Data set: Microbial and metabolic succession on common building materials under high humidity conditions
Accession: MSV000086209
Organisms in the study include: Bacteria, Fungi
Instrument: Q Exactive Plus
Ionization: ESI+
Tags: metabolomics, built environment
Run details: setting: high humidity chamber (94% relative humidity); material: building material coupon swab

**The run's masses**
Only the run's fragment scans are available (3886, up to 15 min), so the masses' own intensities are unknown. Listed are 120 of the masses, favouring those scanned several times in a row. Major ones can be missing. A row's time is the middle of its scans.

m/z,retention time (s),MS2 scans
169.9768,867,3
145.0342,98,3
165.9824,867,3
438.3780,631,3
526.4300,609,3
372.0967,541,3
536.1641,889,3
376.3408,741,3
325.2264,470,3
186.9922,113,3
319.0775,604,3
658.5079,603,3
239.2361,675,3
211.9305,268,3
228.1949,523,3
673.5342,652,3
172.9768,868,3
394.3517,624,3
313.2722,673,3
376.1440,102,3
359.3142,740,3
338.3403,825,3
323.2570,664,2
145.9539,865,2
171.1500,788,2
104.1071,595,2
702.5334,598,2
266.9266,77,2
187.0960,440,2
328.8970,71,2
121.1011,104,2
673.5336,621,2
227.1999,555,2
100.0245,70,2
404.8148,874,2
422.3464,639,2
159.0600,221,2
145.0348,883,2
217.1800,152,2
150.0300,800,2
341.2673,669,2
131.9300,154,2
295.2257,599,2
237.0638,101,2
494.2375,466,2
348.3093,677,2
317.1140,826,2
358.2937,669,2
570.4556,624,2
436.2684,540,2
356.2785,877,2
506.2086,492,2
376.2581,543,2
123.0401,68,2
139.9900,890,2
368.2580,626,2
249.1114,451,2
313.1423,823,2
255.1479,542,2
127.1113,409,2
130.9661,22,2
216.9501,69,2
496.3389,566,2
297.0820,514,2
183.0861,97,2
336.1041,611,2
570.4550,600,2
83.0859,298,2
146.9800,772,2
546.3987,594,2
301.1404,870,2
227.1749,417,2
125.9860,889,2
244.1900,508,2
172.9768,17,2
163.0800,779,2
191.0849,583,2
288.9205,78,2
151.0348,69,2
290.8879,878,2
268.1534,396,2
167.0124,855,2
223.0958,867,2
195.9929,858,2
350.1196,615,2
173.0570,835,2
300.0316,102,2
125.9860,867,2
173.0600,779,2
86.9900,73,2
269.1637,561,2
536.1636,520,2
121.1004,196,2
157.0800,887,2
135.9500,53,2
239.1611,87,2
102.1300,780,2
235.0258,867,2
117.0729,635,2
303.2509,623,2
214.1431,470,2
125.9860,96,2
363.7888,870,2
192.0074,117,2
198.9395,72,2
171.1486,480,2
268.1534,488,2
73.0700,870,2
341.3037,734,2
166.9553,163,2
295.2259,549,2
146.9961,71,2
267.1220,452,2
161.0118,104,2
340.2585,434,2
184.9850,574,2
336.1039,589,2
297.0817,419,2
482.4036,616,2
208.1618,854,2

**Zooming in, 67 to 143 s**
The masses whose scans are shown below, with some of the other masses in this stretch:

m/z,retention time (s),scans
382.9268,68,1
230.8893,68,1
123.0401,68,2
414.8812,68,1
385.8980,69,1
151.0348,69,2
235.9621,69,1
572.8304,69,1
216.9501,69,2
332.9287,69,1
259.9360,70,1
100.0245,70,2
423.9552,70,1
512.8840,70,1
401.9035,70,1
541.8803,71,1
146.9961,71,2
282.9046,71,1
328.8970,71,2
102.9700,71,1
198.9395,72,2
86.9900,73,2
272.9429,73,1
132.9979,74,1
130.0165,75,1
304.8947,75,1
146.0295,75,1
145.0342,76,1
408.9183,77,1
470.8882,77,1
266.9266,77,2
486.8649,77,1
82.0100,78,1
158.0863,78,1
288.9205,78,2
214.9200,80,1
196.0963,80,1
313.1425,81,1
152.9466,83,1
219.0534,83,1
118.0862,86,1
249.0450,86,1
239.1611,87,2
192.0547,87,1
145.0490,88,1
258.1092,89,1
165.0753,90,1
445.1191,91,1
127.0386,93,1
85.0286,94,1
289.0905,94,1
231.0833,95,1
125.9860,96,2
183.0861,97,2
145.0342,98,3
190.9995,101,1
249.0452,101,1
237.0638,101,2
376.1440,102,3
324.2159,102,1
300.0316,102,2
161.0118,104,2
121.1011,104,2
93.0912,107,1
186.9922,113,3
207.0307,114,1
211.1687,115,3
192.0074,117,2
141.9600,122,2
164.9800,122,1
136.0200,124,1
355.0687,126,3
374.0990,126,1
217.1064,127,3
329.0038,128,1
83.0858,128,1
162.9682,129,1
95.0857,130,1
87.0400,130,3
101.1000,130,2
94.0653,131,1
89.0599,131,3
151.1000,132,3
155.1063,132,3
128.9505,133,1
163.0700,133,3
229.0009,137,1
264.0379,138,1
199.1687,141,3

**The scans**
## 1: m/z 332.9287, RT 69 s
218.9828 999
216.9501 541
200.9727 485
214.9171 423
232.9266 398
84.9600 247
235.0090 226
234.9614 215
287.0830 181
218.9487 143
Reads as inorganic or metal-containing ion. Confidence 0.65.

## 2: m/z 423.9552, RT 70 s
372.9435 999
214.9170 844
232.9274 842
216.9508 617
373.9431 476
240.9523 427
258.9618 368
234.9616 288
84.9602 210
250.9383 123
Reads as inorganic or metal-containing ion. Confidence 0.80.

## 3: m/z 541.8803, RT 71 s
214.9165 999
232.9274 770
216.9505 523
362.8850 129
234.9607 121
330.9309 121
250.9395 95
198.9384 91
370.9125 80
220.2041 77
Reads as inorganic or metal-containing ion. Confidence 0.65.

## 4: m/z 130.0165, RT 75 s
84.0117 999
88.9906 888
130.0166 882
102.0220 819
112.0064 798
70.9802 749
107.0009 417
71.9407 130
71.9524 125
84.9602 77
Losses from the precursor: H2O to 112.0064, CO to 102.0220, CH2O2 to 84.0117.

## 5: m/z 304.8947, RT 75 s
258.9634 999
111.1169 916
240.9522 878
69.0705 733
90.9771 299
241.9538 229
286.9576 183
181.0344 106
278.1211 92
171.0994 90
Reads as inorganic or metal-containing ion. Confidence 0.80.

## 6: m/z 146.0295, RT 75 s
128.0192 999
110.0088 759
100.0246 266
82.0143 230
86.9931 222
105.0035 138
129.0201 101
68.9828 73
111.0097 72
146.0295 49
Likely magnesium adduct ion: MgC3H8NO4+. Confidence 0.95.

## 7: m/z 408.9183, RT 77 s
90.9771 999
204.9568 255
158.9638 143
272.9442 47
Reads as inorganic or metal-containing ion. Confidence 0.80.

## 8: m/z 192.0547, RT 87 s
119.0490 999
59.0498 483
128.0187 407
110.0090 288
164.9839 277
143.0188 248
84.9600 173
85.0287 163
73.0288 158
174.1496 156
Likely iron adduct ion: FeC5H16N2O2+. A better scan would help confirm this. Confidence 0.90.

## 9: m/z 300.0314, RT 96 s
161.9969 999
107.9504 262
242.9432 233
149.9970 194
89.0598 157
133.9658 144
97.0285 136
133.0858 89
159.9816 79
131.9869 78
Likely iron adduct ion: FeC9H16N4O2S+. Confidence 0.51.

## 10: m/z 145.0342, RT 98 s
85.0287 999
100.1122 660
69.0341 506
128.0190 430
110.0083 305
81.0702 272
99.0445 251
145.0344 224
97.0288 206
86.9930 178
Low-mass fragments fit 99.0445 C5H7O2+, 69.0341 C4H5O+.

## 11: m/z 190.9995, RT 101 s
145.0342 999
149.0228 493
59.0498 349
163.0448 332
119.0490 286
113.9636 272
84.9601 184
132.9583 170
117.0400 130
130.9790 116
Losses from the precursor: C2H4O2 to 130.9790.

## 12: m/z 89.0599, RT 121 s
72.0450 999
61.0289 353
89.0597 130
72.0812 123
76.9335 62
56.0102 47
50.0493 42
Composition C4H9O2+; not identified further. A better scan would help confirm this. Some main peaks are unassigned, so the spectrum may be mixed.

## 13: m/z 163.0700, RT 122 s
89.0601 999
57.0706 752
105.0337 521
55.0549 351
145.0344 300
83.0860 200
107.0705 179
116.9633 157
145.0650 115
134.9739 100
Low-mass fragments fit 107.0705 C4H11O3+, 89.0601 C4H9O2+. Often a marker: 89.0601 (polyethylene glycol unit); isomers are possible.

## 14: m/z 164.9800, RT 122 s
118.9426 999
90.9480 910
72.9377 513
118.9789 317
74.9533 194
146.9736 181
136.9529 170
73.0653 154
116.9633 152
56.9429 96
Reads as inorganic or metal-containing ion. Confidence 0.80.

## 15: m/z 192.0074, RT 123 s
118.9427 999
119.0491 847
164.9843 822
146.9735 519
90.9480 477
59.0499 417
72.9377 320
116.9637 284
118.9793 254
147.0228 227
Reads as inorganic or metal-containing ion. Confidence 0.80.

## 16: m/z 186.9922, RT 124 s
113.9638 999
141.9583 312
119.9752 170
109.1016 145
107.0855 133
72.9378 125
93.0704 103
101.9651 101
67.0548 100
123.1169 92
Reads as inorganic or metal-containing ion. Confidence 0.80.

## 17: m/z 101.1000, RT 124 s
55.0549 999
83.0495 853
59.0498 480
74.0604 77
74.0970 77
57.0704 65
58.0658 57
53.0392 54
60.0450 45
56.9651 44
Unassigned.

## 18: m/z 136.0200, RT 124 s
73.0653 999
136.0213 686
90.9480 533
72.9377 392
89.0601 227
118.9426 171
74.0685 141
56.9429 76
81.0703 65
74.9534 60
No confident match or formula.

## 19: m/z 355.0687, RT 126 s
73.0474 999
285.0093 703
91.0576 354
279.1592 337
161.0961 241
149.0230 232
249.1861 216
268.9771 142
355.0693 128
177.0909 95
Reads as siloxane background ion. Confidence 0.95.

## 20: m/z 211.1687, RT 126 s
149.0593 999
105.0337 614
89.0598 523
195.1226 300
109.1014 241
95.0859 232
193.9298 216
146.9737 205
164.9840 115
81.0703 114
Likely formula C13H22O2 ([M+H]+, ion C13H23O2+). Some main peaks are unassigned, so the spectrum may be mixed.

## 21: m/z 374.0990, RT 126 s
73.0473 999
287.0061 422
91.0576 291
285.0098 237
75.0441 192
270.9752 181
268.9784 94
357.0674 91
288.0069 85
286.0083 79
Reads as metal adduct ion. Confidence 0.53.

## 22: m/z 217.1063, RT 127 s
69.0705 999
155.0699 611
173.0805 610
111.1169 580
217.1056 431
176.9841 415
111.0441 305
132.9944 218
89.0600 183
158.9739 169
Likely formula C10H16O5 ([M+H]+, ion C10H17O5+). Confidence 0.87.
Peak formulas, by exact mass: 217.1056 = C10H17O5+ precursor; 173.0805 = C8H13O4+ loss of C2H4O; 155.0699 = C8H11O3+ loss of C2H6O2; 111.1169 = C8H15+ loss of C2H2O5; 111.0441 = C6H7O2+ loss of C4H10O3; 89.0600 = C4H9O2+ loss of C6H8O3; 69.0705 = C5H9+ loss of C5H8O5

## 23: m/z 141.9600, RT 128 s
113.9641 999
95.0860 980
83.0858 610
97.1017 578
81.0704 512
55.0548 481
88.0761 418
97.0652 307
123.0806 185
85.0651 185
No confident match or formula.

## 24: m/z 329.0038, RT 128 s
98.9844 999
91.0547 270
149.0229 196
Ranked ion formulas (unconfirmed): C12H10O9P+ 0.58. The first would be C12H9O9P as [M+H]+. Assuming C12H10O9P+: fragment formulas: 149.0229 C8H5O3+, 98.9844 H4O4P+, 91.0547 C7H7+.

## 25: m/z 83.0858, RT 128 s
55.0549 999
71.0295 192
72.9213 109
Tentative composition C6H11+. Confidence 0.61.
Peak formulas, by exact mass: 55.0549 = C4H7+ loss of C2H4

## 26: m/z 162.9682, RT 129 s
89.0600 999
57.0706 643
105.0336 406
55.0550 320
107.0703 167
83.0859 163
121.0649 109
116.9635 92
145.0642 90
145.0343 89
Reads as inorganic or metal-containing ion. A better scan would help confirm this. Confidence 0.78.

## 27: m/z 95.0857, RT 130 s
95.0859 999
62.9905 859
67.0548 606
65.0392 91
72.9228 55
Tentative composition C7H11+. A better scan would help confirm this.

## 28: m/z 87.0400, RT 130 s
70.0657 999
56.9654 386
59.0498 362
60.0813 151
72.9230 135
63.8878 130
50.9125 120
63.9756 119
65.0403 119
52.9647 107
Not annotated.

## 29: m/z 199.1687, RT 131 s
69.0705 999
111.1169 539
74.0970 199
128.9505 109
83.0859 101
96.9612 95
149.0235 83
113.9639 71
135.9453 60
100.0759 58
Likely formula C12H22O2 ([M+H]+, ion C12H23O2+). Confidence 0.88.
Peak formulas, by exact mass: 111.1169 = C8H15+ loss of C4H8O2; 83.0859 = C6H11+ loss of C6H12O2; 69.0705 = C5H9+ loss of C7H14O2

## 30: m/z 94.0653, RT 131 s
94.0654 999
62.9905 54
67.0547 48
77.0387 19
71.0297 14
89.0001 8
Tentative composition C6H8N+.

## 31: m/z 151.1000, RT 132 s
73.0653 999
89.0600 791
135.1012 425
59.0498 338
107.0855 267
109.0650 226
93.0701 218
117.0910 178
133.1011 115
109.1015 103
Low-mass fragments fit 109.1015 C8H13+, 109.0650 C7H9O+, 107.0855 C8H11+, 93.0701 C7H9+.

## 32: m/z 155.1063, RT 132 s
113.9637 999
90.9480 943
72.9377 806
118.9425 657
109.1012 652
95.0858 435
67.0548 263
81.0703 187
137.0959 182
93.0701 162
Likely formula C9H14O2 ([M+H]+, ion C9H15O2+). Some main peaks are unassigned, so the spectrum may be mixed.

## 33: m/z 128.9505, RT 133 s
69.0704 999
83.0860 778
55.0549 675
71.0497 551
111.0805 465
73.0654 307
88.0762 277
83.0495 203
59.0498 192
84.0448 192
Unassigned.

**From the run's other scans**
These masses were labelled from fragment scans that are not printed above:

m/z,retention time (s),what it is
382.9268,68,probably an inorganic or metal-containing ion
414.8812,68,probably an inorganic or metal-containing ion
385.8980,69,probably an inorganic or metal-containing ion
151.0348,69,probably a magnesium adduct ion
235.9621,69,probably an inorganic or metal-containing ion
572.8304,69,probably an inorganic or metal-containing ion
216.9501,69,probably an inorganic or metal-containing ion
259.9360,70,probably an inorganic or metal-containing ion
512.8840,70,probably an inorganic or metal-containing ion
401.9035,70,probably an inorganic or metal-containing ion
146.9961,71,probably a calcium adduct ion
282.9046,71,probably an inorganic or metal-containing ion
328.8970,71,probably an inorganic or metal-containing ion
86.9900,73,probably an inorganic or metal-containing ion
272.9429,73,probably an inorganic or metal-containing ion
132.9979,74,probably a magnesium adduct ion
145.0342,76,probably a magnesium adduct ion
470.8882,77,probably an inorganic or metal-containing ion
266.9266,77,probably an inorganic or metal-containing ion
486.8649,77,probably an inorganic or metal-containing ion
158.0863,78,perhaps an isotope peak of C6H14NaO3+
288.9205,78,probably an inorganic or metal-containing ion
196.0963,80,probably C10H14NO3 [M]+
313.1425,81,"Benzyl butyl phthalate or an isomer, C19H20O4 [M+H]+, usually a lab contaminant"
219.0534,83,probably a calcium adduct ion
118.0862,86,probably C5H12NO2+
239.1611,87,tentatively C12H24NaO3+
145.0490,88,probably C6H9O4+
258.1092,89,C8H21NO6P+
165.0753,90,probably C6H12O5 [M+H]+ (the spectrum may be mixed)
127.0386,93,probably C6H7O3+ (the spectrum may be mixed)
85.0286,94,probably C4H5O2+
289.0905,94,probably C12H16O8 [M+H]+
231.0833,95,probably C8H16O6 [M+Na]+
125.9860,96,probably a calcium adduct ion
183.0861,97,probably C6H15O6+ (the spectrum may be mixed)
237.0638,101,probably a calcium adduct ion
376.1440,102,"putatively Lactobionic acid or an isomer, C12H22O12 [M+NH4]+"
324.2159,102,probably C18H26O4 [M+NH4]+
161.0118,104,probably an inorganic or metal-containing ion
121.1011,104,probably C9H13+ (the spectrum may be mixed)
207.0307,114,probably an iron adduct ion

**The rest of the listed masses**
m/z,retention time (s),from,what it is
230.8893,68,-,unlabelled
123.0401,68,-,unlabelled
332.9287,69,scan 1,probably an inorganic or metal-containing ion
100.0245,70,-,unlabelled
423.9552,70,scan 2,probably an inorganic or metal-containing ion
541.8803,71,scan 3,probably an inorganic or metal-containing ion
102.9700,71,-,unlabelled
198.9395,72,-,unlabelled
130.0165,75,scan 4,unlabelled
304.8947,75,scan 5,probably an inorganic or metal-containing ion
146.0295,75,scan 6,probably a magnesium adduct ion
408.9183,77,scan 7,probably an inorganic or metal-containing ion
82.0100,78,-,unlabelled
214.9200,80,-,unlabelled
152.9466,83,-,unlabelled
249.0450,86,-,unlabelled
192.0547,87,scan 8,probably an iron adduct ion
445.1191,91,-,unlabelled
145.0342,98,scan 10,unlabelled
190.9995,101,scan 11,unlabelled
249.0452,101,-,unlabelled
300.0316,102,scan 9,probably an iron adduct ion
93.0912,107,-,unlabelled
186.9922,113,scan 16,probably an inorganic or metal-containing ion
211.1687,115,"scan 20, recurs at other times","probably C13H22O2 [M+H]+ (the spectrum may be mixed) (perhaps background, or a peak's tail)"
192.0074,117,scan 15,probably an inorganic or metal-containing ion
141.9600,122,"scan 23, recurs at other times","unlabelled (perhaps background, or a peak's tail)"
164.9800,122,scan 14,probably an inorganic or metal-containing ion
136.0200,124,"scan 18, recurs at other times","unlabelled (perhaps background, or a peak's tail)"
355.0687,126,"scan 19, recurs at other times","probably a siloxane background ion (perhaps background, or a peak's tail)"
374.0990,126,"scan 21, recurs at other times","probably a metal adduct ion (perhaps background, or a peak's tail)"
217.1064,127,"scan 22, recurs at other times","probably C10H16O5 [M+H]+ (perhaps background, or a peak's tail)"
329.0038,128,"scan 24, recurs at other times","unlabelled (perhaps background, or a peak's tail)"
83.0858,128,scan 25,tentatively C6H11+
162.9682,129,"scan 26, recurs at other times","probably an inorganic or metal-containing ion (perhaps background, or a peak's tail)"
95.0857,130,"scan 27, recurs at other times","tentatively C7H11+ (perhaps background, or a peak's tail)"
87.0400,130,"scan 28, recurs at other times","unlabelled (perhaps background, or a peak's tail)"
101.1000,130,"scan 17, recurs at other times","unlabelled (perhaps background, or a peak's tail)"
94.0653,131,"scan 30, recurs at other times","tentatively C6H8N+ (perhaps background, or a peak's tail)"
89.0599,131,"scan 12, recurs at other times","probably C4H9O2+ (the spectrum may be mixed) (perhaps background, or a peak's tail)"
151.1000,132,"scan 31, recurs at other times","unlabelled (perhaps background, or a peak's tail)"
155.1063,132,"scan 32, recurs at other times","probably C9H14O2 [M+H]+ (the spectrum may be mixed) (perhaps background, or a peak's tail)"
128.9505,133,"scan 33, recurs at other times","unlabelled (perhaps background, or a peak's tail)"
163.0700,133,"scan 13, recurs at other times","unlabelled (perhaps background, or a peak's tail)"
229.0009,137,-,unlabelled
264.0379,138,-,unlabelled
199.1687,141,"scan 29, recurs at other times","probably C12H22O2 [M+H]+ (perhaps background, or a peak's tail)"